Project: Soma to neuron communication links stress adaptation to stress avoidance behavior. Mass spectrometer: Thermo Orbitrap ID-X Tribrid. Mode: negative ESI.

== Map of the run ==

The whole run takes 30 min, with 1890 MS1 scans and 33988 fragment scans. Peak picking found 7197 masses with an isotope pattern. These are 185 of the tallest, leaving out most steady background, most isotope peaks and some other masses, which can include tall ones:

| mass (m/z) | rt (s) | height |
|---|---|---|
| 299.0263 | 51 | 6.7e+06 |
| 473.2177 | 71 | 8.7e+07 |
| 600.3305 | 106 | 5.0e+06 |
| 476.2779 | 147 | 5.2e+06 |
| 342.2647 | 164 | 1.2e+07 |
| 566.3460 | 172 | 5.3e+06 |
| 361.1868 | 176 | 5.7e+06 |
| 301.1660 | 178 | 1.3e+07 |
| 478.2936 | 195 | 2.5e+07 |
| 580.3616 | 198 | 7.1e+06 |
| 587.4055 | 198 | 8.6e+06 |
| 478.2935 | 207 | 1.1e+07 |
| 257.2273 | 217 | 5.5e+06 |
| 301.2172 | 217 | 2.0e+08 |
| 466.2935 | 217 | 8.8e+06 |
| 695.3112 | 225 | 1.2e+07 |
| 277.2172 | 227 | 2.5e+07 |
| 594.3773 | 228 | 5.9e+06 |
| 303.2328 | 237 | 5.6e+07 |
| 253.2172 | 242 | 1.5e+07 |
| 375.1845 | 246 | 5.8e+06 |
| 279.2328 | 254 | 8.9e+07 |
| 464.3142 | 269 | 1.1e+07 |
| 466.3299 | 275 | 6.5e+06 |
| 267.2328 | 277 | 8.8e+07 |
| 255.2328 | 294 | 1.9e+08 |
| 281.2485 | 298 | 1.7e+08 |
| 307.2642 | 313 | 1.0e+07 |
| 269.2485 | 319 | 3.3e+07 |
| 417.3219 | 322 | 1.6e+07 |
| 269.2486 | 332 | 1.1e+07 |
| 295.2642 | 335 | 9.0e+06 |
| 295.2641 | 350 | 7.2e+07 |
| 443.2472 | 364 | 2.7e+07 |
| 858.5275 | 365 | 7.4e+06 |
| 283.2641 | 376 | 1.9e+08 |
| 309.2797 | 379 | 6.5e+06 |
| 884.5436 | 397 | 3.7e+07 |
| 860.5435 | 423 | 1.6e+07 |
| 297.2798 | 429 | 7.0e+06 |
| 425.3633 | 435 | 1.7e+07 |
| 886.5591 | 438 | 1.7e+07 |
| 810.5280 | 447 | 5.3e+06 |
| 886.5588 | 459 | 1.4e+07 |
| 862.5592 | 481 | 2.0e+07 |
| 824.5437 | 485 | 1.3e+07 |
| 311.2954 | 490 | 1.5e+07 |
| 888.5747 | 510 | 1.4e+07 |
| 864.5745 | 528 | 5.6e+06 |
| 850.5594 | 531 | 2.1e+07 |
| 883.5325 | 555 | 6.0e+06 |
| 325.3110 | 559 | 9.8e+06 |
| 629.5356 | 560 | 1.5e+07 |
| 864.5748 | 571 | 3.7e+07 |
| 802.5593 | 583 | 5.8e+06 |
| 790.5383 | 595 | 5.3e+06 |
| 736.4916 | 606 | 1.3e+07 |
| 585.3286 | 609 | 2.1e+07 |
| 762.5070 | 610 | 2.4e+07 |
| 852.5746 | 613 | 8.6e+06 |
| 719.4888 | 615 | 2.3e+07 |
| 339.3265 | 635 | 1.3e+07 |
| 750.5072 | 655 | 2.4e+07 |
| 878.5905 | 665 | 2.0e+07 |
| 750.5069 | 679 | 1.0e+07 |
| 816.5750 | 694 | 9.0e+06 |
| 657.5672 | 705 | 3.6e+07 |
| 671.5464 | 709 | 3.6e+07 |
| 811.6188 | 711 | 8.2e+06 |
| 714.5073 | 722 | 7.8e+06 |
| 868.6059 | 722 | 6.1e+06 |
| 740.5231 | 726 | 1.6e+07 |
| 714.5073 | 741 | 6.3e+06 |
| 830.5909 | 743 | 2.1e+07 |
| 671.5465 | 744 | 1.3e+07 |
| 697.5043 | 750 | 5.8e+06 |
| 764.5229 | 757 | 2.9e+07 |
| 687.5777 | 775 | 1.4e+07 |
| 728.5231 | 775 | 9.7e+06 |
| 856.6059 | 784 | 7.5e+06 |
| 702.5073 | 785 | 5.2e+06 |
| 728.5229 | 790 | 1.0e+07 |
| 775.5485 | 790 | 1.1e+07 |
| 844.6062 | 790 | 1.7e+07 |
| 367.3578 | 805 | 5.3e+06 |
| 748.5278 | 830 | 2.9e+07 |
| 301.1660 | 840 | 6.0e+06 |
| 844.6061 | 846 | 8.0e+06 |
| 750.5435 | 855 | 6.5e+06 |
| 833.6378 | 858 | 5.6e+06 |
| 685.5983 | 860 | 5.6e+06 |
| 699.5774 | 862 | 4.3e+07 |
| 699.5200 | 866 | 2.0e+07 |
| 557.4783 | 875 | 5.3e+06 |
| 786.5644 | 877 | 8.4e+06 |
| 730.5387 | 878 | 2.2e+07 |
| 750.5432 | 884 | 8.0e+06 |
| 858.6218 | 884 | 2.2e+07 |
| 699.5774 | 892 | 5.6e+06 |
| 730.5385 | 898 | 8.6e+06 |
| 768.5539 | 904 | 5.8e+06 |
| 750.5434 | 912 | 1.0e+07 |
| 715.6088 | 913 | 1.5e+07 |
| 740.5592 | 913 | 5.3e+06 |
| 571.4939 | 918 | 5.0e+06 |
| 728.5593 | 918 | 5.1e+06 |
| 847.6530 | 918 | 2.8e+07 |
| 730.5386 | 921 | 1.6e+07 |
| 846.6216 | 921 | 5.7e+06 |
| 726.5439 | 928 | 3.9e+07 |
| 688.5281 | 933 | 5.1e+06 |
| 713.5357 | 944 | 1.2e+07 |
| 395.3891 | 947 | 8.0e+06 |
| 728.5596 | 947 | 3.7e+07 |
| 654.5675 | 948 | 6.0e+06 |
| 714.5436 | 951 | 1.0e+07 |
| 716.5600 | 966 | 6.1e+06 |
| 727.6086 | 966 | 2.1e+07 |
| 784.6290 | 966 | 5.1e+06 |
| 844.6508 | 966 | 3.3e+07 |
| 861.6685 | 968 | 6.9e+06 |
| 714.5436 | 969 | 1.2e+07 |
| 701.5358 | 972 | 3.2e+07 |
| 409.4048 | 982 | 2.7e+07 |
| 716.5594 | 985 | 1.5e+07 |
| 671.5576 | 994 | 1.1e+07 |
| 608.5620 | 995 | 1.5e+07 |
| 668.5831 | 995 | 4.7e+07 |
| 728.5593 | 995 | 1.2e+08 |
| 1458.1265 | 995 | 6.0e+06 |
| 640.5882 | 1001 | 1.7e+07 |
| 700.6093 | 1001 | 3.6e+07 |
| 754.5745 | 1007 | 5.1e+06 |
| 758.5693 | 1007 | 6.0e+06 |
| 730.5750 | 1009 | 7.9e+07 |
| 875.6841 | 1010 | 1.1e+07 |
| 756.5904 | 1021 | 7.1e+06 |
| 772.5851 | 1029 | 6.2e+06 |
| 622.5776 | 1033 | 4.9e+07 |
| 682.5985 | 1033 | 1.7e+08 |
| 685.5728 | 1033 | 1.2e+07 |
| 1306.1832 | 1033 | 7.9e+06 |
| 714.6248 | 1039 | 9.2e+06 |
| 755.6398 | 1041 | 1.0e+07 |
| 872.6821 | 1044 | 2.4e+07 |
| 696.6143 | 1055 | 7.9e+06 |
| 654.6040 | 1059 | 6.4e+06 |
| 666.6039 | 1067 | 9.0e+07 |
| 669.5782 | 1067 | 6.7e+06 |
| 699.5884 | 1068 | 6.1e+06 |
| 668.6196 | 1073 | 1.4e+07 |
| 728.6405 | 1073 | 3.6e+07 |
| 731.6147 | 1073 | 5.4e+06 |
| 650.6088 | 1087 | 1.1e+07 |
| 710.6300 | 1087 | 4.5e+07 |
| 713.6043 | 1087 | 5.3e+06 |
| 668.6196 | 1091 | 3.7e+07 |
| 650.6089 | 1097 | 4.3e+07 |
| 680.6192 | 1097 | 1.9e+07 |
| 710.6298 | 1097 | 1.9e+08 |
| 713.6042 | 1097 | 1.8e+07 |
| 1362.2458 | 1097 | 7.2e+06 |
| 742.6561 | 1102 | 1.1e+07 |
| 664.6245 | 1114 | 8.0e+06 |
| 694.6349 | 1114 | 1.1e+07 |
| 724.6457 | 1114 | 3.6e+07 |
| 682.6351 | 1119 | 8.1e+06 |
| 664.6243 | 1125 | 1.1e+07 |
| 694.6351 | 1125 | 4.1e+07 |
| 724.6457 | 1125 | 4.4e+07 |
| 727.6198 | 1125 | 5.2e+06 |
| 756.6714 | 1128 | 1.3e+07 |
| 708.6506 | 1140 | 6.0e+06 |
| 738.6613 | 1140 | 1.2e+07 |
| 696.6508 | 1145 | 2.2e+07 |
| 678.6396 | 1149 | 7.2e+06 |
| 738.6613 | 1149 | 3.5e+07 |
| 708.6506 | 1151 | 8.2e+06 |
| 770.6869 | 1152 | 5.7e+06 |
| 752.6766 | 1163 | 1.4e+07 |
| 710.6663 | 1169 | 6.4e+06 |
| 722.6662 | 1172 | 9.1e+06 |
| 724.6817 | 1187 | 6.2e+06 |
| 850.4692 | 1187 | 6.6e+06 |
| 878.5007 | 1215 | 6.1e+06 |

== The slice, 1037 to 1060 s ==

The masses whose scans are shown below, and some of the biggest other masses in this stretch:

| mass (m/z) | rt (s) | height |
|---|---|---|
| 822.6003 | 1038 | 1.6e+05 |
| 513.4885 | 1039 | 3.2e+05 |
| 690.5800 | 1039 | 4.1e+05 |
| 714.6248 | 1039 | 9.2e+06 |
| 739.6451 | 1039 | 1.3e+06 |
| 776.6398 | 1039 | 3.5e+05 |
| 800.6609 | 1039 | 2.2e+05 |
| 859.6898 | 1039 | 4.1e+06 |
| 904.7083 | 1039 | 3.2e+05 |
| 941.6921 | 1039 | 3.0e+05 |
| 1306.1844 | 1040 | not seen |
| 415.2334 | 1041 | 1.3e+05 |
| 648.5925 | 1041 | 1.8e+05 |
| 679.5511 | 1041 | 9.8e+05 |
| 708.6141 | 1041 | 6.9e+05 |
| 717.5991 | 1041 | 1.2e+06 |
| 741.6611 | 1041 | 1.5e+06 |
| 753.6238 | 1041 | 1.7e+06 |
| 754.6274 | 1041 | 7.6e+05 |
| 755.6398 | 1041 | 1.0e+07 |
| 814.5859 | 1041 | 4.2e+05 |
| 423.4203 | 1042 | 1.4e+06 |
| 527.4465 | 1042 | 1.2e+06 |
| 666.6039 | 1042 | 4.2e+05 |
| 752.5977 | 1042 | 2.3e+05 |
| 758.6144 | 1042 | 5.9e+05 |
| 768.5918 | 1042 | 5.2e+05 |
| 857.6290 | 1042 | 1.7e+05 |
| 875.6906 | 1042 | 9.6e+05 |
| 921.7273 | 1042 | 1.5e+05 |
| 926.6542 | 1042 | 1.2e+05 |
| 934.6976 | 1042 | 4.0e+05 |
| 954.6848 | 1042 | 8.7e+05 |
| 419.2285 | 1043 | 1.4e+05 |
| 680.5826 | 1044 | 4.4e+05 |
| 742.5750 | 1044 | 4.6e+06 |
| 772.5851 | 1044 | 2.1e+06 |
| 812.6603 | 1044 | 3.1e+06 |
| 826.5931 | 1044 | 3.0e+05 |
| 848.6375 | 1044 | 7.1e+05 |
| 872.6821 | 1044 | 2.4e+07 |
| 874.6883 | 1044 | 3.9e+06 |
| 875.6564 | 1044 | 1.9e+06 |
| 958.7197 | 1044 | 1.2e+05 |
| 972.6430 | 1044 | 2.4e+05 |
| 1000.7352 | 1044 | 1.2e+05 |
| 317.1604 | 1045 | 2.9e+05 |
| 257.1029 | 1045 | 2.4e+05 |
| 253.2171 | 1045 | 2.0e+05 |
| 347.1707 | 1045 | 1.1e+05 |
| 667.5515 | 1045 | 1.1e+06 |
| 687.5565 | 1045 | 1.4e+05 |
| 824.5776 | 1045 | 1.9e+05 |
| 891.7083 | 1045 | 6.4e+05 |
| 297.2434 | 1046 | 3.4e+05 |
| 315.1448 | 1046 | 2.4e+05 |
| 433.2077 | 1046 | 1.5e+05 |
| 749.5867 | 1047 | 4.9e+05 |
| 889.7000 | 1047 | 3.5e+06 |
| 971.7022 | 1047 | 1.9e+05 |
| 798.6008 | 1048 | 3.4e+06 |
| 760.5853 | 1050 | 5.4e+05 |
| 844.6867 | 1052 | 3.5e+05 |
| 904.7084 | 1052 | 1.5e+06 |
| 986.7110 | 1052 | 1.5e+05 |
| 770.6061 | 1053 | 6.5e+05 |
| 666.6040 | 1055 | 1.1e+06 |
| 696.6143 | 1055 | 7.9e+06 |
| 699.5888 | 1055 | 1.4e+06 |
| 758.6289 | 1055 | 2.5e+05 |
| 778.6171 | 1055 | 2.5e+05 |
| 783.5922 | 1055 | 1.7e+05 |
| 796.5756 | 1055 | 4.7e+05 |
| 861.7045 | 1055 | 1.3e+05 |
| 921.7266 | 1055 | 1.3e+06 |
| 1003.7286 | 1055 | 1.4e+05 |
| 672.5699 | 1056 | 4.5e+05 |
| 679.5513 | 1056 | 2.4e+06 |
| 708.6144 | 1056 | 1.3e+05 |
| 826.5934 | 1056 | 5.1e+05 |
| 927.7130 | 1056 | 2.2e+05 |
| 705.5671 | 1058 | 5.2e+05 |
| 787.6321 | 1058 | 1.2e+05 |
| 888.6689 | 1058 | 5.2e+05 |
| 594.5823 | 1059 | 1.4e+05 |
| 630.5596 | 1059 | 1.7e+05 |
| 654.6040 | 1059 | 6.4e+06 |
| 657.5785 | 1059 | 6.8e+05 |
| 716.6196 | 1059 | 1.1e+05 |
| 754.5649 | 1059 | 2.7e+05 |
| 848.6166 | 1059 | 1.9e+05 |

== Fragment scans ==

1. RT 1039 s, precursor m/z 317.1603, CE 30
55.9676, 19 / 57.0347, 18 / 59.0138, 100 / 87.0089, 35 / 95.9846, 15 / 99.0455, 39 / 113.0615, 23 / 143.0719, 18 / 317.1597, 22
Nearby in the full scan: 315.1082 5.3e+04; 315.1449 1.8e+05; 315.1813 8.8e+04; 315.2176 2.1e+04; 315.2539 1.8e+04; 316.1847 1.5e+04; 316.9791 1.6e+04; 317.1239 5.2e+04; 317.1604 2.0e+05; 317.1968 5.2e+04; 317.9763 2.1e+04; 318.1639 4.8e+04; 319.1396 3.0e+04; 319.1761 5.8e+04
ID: Composition C15H25O7-; not identified further.
Peaks:
m/z 57.0347 C3H5O-
m/z 59.0138 C2H3O2-
m/z 87.0089 C3H3O3-
m/z 95.9846 C4O3-•
m/z 99.0455 C5H7O2-
m/z 113.0615 C6H9O2-
m/z 143.0719 C7H11O3- (C8H14O4 lost)
m/z 317.1597 precursor

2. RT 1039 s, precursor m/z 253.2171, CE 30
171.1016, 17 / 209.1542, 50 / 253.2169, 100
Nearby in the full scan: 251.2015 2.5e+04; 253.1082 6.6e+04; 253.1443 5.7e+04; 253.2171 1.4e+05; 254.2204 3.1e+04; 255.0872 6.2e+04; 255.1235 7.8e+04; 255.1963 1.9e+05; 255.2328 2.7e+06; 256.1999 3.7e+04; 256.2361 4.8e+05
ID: Probably FA 16:1, C16H30O2, as [M-H]-.
Peaks:
m/z 209.1542 C13H21O2- (C3H8 lost)
m/z 253.2169 precursor

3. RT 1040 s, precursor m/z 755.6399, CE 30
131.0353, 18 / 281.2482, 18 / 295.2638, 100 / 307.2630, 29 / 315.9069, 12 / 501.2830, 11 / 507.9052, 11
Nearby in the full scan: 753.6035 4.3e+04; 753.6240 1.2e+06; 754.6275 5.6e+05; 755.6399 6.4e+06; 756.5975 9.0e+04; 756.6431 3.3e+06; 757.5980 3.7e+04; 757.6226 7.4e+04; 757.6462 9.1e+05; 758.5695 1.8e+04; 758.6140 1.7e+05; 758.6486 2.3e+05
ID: Tentative formulas, best first: C45H87O8- 0.85. Assuming C45H87O8-: peaks explained: 295.2638 C19H35O2-, 281.2482 C18H33O2-, 131.0353 C5H7O4-. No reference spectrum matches.

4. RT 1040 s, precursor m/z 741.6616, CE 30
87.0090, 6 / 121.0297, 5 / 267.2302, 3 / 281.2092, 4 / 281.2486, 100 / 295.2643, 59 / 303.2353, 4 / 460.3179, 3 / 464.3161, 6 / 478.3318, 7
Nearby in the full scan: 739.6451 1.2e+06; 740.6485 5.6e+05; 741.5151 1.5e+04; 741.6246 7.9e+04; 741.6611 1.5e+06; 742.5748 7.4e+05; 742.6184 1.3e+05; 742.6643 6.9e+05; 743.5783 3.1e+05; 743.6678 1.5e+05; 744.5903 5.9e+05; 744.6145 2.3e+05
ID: Tentative formulas, best first: C45H89O7- 0.83. Assuming C45H89O7-: assigned product ions: 295.2643 C19H35O2-, 281.2486 C18H33O2-, 121.0297 C7H5O2-, 87.0090 C3H3O3-. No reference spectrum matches.

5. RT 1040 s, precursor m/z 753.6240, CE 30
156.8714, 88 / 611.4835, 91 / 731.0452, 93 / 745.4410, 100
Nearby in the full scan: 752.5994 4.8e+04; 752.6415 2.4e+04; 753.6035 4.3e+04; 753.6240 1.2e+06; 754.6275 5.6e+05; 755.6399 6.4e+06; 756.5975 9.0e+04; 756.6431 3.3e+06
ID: Tentative composition C45H85O8-. A better scan would help confirm this.

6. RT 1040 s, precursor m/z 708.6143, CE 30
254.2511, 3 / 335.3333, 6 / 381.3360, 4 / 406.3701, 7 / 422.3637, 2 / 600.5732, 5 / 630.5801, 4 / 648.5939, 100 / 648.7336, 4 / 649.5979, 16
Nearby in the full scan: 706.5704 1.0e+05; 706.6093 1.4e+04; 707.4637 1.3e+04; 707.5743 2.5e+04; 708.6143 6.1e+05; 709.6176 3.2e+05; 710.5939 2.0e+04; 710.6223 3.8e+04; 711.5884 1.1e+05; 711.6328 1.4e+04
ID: [M+CH3COO]- of Cer 41:2;O3, C41H79NO4.
Peaks:
m/z 406.3701 C26H48NO2-
m/z 600.5732 C40H74NO2- (C3H8O4 lost)
m/z 648.5939 C41H78NO4- (C2H4O2 lost)

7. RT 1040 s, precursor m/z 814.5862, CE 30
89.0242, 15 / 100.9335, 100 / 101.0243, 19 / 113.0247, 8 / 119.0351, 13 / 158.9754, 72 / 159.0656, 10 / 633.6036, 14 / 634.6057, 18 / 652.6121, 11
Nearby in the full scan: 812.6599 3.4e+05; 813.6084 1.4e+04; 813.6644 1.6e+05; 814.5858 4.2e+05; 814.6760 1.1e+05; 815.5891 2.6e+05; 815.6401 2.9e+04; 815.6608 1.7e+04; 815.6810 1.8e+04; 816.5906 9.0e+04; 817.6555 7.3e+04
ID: No confident formula. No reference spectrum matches.

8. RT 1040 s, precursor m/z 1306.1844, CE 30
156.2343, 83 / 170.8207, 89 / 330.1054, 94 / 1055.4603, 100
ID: Composition C80H157N2O10-; not identified further. This ion alone may not settle the call. Some main peaks are unassigned, so the spectrum may be mixed.

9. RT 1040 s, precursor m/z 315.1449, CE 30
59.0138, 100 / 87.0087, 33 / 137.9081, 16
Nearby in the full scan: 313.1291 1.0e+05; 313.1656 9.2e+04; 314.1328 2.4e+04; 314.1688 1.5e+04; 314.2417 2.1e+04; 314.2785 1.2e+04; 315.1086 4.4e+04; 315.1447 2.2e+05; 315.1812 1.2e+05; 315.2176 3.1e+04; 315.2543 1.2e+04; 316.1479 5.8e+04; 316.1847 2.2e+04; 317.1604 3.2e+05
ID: Tentative composition C15H23O7-.
Peaks:
m/z 59.0138 C2H3O2-
m/z 87.0087 C3H3O3-

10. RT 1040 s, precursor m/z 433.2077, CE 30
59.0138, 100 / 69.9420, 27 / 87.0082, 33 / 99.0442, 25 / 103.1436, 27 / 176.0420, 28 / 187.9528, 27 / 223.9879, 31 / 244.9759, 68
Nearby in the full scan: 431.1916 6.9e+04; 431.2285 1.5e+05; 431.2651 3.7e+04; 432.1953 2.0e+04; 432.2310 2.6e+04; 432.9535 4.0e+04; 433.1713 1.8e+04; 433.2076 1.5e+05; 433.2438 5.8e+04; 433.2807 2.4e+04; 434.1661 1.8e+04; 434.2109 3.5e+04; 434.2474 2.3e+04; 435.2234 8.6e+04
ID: Tentative composition C20H33O10-. A better scan would help confirm this. Some main peaks are unassigned, so the spectrum may be mixed.

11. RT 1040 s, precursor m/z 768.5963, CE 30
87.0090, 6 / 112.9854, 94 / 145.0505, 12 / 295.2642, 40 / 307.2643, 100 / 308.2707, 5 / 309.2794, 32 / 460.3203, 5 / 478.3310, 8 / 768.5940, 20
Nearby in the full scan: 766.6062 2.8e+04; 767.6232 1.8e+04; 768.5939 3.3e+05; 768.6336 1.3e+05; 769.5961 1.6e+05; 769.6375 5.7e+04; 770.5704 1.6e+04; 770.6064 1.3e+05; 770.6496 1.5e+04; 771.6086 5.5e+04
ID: Probably Cer 40:0;O4, C40H81NO5, as [M+CF3COO]-. This ion alone may not settle the call.
Peaks:
m/z 87.0090 C3H3O3-
m/z 112.9854 C2F3O2-
m/z 145.0505 C6H9O4-
m/z 295.2642 C19H35O2-
m/z 307.2643 C20H35O2-
m/z 309.2794 C20H37O2-
m/z 768.5940 precursor

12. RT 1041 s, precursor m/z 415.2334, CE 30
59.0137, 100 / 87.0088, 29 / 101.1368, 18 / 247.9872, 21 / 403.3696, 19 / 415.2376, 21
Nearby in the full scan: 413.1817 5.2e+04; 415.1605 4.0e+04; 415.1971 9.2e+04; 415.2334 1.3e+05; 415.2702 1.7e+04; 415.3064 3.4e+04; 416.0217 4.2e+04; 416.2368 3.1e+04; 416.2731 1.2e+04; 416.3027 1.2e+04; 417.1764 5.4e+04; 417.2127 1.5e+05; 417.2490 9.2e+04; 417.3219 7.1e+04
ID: Tentative composition C21H35O8-. The spectrum may be mixed.
Peaks:
m/z 59.0137 C2H3O2-
m/z 87.0088 C3H3O3-
m/z 415.2376 precursor

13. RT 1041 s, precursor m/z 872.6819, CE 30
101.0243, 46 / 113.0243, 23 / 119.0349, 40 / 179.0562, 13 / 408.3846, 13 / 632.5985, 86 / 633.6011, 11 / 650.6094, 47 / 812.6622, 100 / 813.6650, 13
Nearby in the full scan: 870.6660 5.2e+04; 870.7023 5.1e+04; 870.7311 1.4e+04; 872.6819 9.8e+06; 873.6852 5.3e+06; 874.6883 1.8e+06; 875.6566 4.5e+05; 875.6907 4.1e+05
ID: C49H94NO11-; most likely C47H91NO9 as [M+CH3COO]-. No structure assigned. Class: Sphingolipids.
Peaks:
m/z 101.0243 C4H5O3-
m/z 113.0243 C5H5O3-
m/z 119.0349 C4H7O4-
m/z 179.0562 C6H11O6-
m/z 408.3846 C26H50NO2-
m/z 632.5985 C41H78NO3-
m/z 650.6094 C41H80NO4-
m/z 812.6622 C47H90NO9- (C2H4O2 lost)

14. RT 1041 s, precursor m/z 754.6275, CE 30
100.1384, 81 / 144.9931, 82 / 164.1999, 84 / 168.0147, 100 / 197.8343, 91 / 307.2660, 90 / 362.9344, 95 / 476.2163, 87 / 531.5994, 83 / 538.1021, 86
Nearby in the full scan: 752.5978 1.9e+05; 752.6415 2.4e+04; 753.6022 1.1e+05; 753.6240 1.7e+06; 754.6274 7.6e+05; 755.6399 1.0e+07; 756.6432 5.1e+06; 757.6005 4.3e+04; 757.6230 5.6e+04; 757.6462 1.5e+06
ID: Tentative composition C45H85O8-. What was isolated is the M+1 isotope of that ion.

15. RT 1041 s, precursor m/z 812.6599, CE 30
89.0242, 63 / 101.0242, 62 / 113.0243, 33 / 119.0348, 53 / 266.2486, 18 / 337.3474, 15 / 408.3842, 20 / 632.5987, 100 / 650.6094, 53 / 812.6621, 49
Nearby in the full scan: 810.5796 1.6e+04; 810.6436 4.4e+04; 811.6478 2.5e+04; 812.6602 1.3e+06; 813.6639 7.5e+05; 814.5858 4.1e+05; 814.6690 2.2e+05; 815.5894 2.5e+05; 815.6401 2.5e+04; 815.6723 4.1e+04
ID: Appears at about the same time as scan 13, and together they fit one molecule, C47H91NO9, as [M+CH3COO]- there and [M-H]- here. [M-H]- of HexCer 41:1;O3, C47H91NO9.
Peaks:
m/z 89.0242 C3H5O3-
m/z 101.0242 C4H5O3-
m/z 113.0243 C5H5O3-
m/z 119.0348 C4H7O4-
m/z 266.2486 C17H32NO-
m/z 337.3474 C23H45O-
m/z 408.3842 C26H50NO2-
m/z 632.5987 C41H78NO3- (C6H12O6 lost)
m/z 650.6094 C41H80NO4- (C6H10O5 lost)
m/z 812.6621 precursor

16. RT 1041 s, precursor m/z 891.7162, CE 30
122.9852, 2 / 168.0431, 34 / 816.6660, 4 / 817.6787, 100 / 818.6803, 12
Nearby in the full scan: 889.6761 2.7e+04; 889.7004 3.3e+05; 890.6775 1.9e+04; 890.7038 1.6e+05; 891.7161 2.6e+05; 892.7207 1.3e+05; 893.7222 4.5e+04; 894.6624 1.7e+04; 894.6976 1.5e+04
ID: Probably SM 42:0;O3, C47H97N2O7P, as [M+CH3COO]-.
Peaks:
m/z 168.0431 C4H11NO4P-
m/z 817.6787 C46H94N2O7P- (C3H6O2 lost)

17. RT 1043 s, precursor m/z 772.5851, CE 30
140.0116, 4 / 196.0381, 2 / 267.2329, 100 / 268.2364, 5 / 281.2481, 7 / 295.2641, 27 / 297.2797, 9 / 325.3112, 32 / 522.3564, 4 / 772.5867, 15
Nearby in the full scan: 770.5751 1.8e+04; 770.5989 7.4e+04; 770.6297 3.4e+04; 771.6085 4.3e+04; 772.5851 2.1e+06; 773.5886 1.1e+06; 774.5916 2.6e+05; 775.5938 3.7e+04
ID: The fragments point to phosphatidylethanolamine: PE 17:1_21:0, C43H84NO8P, [M-H]-.
Peaks:
m/z 140.0116 C2H7NO4P-
m/z 267.2329 C17H31O2-
m/z 281.2481 C18H33O2-
m/z 295.2641 C19H35O2-
m/z 297.2797 C19H37O2-
m/z 325.3112 C21H41O2-
m/z 772.5867 precursor

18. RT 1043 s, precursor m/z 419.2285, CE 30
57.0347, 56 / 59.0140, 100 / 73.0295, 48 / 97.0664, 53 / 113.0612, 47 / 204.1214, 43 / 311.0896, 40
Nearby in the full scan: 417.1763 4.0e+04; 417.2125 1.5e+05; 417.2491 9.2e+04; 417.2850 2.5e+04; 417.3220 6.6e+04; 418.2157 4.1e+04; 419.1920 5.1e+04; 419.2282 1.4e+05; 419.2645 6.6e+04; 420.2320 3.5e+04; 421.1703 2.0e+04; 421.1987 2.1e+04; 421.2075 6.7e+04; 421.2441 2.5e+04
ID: Composition C20H35O9-; not identified further.
Peaks:
m/z 57.0347 C3H5O-
m/z 59.0140 C2H3O2-
m/z 73.0295 C3H5O2-
m/z 97.0664 C6H9O-
m/z 113.0612 C6H9O2-

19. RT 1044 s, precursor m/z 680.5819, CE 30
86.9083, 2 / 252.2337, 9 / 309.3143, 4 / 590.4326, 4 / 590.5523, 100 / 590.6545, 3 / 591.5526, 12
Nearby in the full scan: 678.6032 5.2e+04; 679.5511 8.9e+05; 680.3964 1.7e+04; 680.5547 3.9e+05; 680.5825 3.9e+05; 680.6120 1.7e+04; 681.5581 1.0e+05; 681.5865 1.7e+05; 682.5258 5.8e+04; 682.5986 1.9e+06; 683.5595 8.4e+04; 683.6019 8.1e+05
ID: Tentative composition C41H78NO6-. This ion alone may not settle the call. The spectrum may be mixed.
Peaks:
m/z 252.2337 C16H30NO-
m/z 590.5523 C38H72NO3- (C3H6O3 lost)

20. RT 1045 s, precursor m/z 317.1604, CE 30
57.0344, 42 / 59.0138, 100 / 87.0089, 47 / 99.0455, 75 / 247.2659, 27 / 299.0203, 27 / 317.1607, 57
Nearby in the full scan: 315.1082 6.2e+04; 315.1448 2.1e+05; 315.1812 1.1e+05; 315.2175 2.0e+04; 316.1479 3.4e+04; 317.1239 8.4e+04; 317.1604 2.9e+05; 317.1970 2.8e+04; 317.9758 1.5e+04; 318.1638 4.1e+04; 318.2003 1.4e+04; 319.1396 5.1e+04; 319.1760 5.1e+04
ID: Composition C15H25O7-; not identified further.
Peaks:
m/z 57.0344 C3H5O-
m/z 59.0138 C2H3O2-
m/z 87.0089 C3H3O3-
m/z 99.0455 C5H7O2-
m/z 317.1607 precursor

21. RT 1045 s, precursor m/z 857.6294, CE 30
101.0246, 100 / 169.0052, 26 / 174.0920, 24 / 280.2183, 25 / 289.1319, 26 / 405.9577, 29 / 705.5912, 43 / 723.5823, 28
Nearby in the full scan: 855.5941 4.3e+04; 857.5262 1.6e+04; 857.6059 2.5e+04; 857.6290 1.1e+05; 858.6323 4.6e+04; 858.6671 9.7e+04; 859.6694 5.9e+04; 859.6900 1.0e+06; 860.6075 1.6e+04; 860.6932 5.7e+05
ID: No confident formula. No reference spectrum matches.

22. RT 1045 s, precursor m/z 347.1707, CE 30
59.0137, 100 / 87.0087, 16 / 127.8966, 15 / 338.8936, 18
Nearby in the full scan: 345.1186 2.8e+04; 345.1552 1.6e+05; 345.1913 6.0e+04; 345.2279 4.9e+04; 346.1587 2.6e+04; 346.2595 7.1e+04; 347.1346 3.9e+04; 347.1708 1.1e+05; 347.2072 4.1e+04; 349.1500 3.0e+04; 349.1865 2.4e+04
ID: Composition C16H27O8-; not identified further.
Peaks:
m/z 59.0137 C2H3O2-
m/z 87.0087 C3H3O3-

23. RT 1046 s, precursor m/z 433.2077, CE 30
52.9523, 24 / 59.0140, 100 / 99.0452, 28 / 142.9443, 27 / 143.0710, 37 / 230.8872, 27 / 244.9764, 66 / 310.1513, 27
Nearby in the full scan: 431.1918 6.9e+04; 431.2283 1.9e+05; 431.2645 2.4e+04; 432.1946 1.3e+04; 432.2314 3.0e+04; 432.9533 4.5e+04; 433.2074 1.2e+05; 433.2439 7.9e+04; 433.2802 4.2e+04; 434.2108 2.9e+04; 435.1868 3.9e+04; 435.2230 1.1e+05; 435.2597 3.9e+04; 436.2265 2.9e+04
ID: Tentative composition C20H33O10-. A better scan would help confirm this. Some main peaks are unassigned, so the spectrum may be mixed. The spectrum may be mixed.

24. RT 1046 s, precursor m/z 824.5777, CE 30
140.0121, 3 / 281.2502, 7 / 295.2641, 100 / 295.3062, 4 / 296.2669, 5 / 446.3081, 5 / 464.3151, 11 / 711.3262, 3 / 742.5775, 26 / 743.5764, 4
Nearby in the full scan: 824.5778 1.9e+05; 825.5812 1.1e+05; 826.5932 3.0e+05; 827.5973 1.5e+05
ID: Tentatively the lipid PE O-38:2 (C43H84NO7P, [M-H+HCOONa]-). This ion alone may not settle the call.
Peaks:
m/z 295.2641 C19H35O2-
m/z 464.3151 C23H47NO6P-
m/z 742.5775 C42H81NO7P- (C2H3NaO2 lost)

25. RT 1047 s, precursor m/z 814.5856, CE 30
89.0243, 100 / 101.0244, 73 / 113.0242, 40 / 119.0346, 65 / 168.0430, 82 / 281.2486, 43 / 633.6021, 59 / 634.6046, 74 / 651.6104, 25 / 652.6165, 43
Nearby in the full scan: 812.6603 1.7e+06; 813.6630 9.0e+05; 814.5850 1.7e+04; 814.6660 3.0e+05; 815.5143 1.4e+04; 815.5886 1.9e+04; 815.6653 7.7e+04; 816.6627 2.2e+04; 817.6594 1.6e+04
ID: No confident formula. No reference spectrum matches. The spectrum may be mixed.

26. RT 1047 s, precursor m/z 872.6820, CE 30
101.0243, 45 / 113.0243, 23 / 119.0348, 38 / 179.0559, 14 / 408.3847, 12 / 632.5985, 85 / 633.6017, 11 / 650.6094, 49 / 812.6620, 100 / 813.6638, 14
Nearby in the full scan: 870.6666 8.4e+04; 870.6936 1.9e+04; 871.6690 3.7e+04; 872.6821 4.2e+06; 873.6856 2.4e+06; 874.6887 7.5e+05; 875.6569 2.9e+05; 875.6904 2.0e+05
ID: C49H94NO11-; most likely C47H91NO9 as [M+CH3COO]-. No structure assigned. Class: Sphingolipids.
Peaks:
m/z 101.0243 C4H5O3-
m/z 113.0243 C5H5O3-
m/z 119.0348 C4H7O4-
m/z 179.0559 C6H11O6-
m/z 408.3847 C26H50NO2-
m/z 632.5985 C41H78NO3-
m/z 650.6094 C41H80NO4-
m/z 812.6620 C47H90NO9- (C2H4O2 lost)

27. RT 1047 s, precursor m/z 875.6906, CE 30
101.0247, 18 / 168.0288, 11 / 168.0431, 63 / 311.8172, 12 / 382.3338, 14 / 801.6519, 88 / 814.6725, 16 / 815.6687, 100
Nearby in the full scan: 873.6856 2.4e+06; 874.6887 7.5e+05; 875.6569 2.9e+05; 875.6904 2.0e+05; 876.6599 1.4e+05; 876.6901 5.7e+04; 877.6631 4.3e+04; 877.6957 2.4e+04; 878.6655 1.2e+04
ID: Precursor loses C2H4O2 to 815.6687. No confident formula. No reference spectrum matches. The spectrum may be mixed.

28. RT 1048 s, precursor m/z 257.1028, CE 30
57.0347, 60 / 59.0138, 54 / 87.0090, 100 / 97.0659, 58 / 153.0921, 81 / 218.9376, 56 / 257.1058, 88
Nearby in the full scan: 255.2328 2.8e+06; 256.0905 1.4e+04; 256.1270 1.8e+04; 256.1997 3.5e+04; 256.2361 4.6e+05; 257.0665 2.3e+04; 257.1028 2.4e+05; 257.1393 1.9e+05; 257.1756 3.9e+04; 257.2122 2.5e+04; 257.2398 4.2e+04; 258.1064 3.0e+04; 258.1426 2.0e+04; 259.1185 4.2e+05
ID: Composition C12H17O6-; not identified further.
Peaks:
m/z 57.0347 C3H5O-
m/z 59.0138 C2H3O2- (C10H14O4 lost)
m/z 87.0090 C3H3O3- (C9H14O3 lost)
m/z 97.0659 C6H9O- (C6H8O5 lost)
m/z 153.0921 C9H13O2- (C3H4O4 lost)
m/z 257.1058 precursor

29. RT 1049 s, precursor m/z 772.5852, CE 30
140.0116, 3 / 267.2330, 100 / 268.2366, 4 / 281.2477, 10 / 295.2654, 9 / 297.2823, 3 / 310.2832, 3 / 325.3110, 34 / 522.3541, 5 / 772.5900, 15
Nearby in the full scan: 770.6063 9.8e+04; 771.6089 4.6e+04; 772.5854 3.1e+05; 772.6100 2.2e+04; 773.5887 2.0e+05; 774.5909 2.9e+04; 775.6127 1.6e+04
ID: Lipid: PE 17:1_21:0 (C43H84NO8P, [M-H]-).
Peaks:
m/z 267.2330 C17H31O2-
m/z 281.2477 C18H33O2-
m/z 325.3110 C21H41O2-
m/z 772.5900 precursor

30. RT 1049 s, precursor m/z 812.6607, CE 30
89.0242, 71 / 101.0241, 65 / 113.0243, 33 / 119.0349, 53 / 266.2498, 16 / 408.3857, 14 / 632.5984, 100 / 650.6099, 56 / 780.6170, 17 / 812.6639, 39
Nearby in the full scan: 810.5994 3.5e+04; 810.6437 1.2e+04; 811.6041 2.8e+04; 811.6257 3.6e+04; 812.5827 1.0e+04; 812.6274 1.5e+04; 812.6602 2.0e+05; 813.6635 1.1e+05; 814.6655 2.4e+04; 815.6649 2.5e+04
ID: Elutes with scan 13, and together they fit one molecule, C47H91NO9, as [M+CH3COO]- there and [M-H]- here. [M-H]- of HexCer 41:1;O3, C47H91NO9.
Peaks:
m/z 89.0242 C3H5O3-
m/z 101.0241 C4H5O3-
m/z 113.0243 C5H5O3-
m/z 119.0349 C4H7O4-
m/z 266.2498 C17H32NO-
m/z 408.3857 C26H50NO2-
m/z 632.5984 C41H78NO3- (C6H12O6 lost)
m/z 650.6099 C41H80NO4- (C6H10O5 lost)
m/z 812.6639 precursor

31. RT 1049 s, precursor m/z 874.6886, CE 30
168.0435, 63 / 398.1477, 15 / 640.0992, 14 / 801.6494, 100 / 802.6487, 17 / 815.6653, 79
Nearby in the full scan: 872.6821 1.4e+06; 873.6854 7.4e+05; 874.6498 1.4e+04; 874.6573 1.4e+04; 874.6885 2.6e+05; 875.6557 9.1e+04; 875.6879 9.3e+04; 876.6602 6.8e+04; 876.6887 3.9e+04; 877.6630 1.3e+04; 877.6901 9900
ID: Tentatively the lipid HexCer 42:1;O3 (C48H93NO9, [M+HCOO]-). What was isolated is the M+2 isotope of that ion.

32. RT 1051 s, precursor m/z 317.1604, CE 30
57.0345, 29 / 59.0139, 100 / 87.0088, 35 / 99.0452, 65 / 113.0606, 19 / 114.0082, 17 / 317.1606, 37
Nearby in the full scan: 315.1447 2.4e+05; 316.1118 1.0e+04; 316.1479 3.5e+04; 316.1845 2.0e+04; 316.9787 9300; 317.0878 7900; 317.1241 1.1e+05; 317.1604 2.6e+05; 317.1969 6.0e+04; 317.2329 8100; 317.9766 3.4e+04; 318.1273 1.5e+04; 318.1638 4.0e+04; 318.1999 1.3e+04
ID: Composition C15H25O7-; not identified further.
Peaks:
m/z 57.0345 C3H5O-
m/z 59.0139 C2H3O2-
m/z 87.0088 C3H3O3-
m/z 99.0452 C5H7O2-
m/z 113.0606 C6H9O2-
m/z 317.1606 precursor

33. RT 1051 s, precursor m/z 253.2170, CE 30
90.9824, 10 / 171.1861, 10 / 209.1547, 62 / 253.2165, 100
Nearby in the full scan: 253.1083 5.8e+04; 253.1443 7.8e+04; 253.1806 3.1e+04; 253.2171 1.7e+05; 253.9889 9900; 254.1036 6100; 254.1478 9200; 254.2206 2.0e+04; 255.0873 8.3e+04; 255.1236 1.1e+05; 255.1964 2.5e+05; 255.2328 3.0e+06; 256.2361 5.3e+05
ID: Composition C16H29O2-; not identified further. May be an in-source fragment.
Peaks:
m/z 209.1547 C13H21O2- (C3H8 lost)
m/z 253.2165 precursor

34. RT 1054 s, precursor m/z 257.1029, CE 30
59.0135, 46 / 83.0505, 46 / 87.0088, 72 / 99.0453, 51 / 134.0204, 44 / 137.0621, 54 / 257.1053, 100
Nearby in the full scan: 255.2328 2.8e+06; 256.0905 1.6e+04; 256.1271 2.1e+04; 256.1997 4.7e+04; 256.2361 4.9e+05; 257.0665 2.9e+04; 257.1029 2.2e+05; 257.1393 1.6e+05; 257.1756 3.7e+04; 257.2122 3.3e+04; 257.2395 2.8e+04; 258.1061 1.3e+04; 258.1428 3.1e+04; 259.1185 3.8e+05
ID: Composition C12H17O6-; not identified further.
Peaks:
m/z 59.0135 C2H3O2- (C10H14O4 lost)
m/z 83.0505 C5H7O- (C7H10O5 lost)
m/z 87.0088 C3H3O3- (C9H14O3 lost)
m/z 99.0453 C5H7O2- (C7H10O4 lost)
m/z 257.1053 precursor

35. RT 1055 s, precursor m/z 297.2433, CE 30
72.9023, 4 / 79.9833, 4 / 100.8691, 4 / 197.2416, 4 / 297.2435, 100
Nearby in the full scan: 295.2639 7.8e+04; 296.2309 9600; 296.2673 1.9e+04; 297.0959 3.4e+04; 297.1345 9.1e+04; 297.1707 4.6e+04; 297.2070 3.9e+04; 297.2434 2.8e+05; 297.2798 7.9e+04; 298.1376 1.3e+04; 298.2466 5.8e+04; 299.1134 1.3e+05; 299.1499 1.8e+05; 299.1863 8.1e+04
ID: Tentative composition C18H33O3-. A better scan would help confirm this. The spectrum may be mixed.

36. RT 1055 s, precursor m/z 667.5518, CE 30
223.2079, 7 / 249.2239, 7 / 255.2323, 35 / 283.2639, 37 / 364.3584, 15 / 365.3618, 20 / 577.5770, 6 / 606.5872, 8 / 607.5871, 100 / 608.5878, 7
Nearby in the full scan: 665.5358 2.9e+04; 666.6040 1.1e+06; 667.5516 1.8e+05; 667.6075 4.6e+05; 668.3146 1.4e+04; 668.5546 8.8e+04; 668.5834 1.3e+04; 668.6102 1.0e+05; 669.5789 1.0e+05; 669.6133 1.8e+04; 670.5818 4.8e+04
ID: Tentative composition C40H75O7-. A better scan would help confirm this. Some main peaks are unassigned, so the spectrum may be mixed. The spectrum may be mixed.

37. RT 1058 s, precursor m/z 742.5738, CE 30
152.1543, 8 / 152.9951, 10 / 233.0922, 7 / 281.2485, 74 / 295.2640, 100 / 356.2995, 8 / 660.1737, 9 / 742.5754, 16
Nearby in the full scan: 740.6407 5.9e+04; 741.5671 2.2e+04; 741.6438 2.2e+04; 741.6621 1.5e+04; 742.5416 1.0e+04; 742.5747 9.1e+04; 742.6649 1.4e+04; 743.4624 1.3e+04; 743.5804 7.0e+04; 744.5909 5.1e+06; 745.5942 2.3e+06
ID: Tentative composition C42H81NO7P-.
Peaks:
m/z 152.9951 C3H6O5P-
m/z 281.2485 C18H33O2-
m/z 295.2640 C19H35O2-
m/z 742.5754 precursor

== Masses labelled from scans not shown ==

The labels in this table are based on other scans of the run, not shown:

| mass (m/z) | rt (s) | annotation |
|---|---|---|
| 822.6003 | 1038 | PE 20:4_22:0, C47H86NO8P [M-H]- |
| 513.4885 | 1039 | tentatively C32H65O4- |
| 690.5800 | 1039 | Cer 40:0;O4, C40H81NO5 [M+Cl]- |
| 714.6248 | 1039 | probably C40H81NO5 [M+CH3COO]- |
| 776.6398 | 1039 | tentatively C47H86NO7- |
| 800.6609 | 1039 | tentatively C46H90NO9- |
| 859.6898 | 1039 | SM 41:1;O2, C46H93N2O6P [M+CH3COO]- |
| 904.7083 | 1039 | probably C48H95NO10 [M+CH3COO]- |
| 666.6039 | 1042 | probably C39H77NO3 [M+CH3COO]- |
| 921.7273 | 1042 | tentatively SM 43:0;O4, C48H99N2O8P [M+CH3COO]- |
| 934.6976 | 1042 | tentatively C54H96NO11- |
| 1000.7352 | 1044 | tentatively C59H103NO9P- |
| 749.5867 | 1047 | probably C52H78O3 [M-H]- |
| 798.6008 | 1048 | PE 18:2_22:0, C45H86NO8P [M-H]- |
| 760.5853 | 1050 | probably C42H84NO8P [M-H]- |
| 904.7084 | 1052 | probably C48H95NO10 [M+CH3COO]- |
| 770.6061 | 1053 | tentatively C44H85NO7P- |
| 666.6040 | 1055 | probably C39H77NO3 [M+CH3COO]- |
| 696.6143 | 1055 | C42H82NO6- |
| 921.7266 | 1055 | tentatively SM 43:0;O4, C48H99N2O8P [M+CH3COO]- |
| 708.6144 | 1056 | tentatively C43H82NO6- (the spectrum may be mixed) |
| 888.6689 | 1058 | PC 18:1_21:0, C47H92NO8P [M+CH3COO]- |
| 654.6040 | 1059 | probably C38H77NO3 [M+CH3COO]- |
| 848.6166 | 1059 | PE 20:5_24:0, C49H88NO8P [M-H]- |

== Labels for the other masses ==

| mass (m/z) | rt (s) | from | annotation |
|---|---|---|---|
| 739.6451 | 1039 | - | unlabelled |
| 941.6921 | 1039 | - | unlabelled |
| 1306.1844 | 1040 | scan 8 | probably C80H157N2O10- (the spectrum may be mixed) (not in the survey scan, so doubtful) |
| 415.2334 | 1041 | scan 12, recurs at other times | tentatively C21H35O8- (the spectrum may be mixed) (perhaps background, or a peak's tail) |
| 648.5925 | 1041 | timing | probably [M-H]- of the molecule that gives 708.6141 (Cer 41:2;O3) |
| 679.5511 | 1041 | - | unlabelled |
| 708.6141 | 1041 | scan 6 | Cer 41:2;O3, C41H79NO4 [M+CH3COO]- |
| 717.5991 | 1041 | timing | probably [M+NO3]- of the molecule that gives 690.5800 (Cer 40:0;O4) |
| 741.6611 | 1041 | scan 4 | unlabelled |
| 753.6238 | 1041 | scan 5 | tentatively C45H85O8- |
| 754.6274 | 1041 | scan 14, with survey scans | probably an isotope peak of 753.6238 |
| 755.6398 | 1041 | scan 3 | unlabelled |
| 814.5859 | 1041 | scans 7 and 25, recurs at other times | unlabelled (perhaps background, or a peak's tail) |
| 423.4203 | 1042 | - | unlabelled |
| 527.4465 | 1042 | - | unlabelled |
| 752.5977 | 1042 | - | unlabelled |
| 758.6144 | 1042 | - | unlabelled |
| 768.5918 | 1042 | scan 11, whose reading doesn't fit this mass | unlabelled |
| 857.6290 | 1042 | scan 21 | unlabelled |
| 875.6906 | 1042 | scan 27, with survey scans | probably an isotope peak of 872.6821 |
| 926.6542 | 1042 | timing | probably [M+CF3COO]- of the molecule that gives 812.6603 (HexCer 41:1;O3) |
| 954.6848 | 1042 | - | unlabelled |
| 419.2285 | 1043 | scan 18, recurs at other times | C20H35O9- (perhaps background, or a peak's tail) |
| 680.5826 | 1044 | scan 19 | tentatively C41H78NO6- (the spectrum may be mixed) |
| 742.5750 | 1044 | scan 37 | tentatively C42H81NO7P- |
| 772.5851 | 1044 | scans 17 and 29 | PE 17:1_21:0, C43H84NO8P [M-H]- |
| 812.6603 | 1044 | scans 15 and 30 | HexCer 41:1;O3, C47H91NO9 [M-H]- |
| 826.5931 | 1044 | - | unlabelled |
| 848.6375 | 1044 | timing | probably [M+Cl]- of the molecule that gives 812.6603 (HexCer 41:1;O3) |
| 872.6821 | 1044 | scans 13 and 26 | probably C47H91NO9 [M+CH3COO]- |
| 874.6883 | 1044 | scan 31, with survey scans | probably an isotope peak of 872.6821 |
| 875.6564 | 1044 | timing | probably [M+NO3]- of the molecule that gives 812.6603 (HexCer 41:1;O3) |
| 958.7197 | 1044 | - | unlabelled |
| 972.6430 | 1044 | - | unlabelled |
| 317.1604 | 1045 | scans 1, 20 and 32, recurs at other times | C15H25O7- (perhaps background, or a peak's tail) |
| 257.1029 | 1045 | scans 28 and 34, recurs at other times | C12H17O6- (perhaps background, or a peak's tail) |
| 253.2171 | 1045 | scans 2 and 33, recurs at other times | likely FA 16:1, C16H30O2 [M-H]- (perhaps background, or a peak's tail) |
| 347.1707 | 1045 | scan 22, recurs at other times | C16H27O8- (perhaps background, or a peak's tail) |
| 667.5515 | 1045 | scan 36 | tentatively C40H75O7- (the spectrum may be mixed) |
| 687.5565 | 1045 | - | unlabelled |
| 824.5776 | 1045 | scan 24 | tentatively PE O-38:2, C43H84NO7P [M-H+HCOONa]- |
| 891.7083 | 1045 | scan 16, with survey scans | probably an isotope peak of 889.7000, and not the ion that its scan alone suggests |
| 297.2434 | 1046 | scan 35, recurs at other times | tentatively C18H33O3- (the spectrum may be mixed) (perhaps background, or a peak's tail) |
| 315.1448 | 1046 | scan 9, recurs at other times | tentatively C15H23O7- (perhaps background, or a peak's tail) |
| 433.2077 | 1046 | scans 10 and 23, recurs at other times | tentatively C20H33O10- (the spectrum may be mixed) (perhaps background, or a peak's tail) |
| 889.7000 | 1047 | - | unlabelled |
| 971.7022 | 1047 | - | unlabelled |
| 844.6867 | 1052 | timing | probably [M-H]- of the molecule that gives 904.7084 (C48H95NO10) |
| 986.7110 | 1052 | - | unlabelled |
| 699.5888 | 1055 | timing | probably [M+NO3]- of the molecule that gives 696.6143 (C40H79NO4) |
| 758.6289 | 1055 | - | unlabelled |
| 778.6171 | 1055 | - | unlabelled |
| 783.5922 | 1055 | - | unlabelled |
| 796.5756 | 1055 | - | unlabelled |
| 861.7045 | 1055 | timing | probably [M-H]- of the molecule that gives 921.7266 (tentatively SM 43:0;O4) |
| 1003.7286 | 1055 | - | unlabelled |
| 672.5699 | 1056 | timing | probably [M+Cl]- of the molecule that gives 696.6143 (C40H79NO4) |
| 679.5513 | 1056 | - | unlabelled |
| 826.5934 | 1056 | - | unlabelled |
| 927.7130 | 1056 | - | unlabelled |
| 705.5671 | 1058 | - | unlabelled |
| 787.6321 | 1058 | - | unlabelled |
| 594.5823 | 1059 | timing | probably [M-H]- of the molecule that gives 654.6040 (C38H77NO3) |
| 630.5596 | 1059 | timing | probably [M+Cl]- of the molecule that gives 654.6040 (C38H77NO3) |
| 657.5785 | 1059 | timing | probably [M+NO3]- of the molecule that gives 654.6040 (C38H77NO3) |
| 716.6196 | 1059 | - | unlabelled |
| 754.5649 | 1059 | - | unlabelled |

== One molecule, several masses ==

- At 1039 s, 2 masses probably come from one molecule, Cer 40:0;O4 (C40H81NO5): 690.5800 [M+Cl]- and 717.5991 [M+NO3]-.
- At 1041 s, 2 masses probably come from one molecule, Cer 41:2;O3 (C41H79NO4): 708.6141 [M+CH3COO]- and 648.5925 [M-H]-.
- At 1044 s, 4 masses probably come from one molecule, HexCer 41:1;O3 (C47H91NO9): 812.6603 [M-H]-, 848.6375 [M+Cl]-, 875.6564 [M+NO3]- and 926.6542 [M+CF3COO]-.
- At 1052 s, 2 masses probably come from one molecule, C48H95NO10: 904.7084 [M+CH3COO]- and 844.6867 [M-H]-.
- At 1055 s, 2 masses probably come from one molecule, tentatively SM 43:0;O4 (C48H99N2O8P): 921.7266 [M+CH3COO]- and 861.7045 [M-H]-.
- At 1055 s, 3 masses probably come from one molecule, C40H79NO4: 696.6143 [M+CH3COO]-, 672.5699 [M+Cl]- and 699.5888 [M+NO3]-.
- At 1059 s, 4 masses probably come from one molecule, C38H77NO3: 654.6040 [M+CH3COO]-, 594.5823 [M-H]-, 630.5596 [M+Cl]- and 657.5785 [M+NO3]-.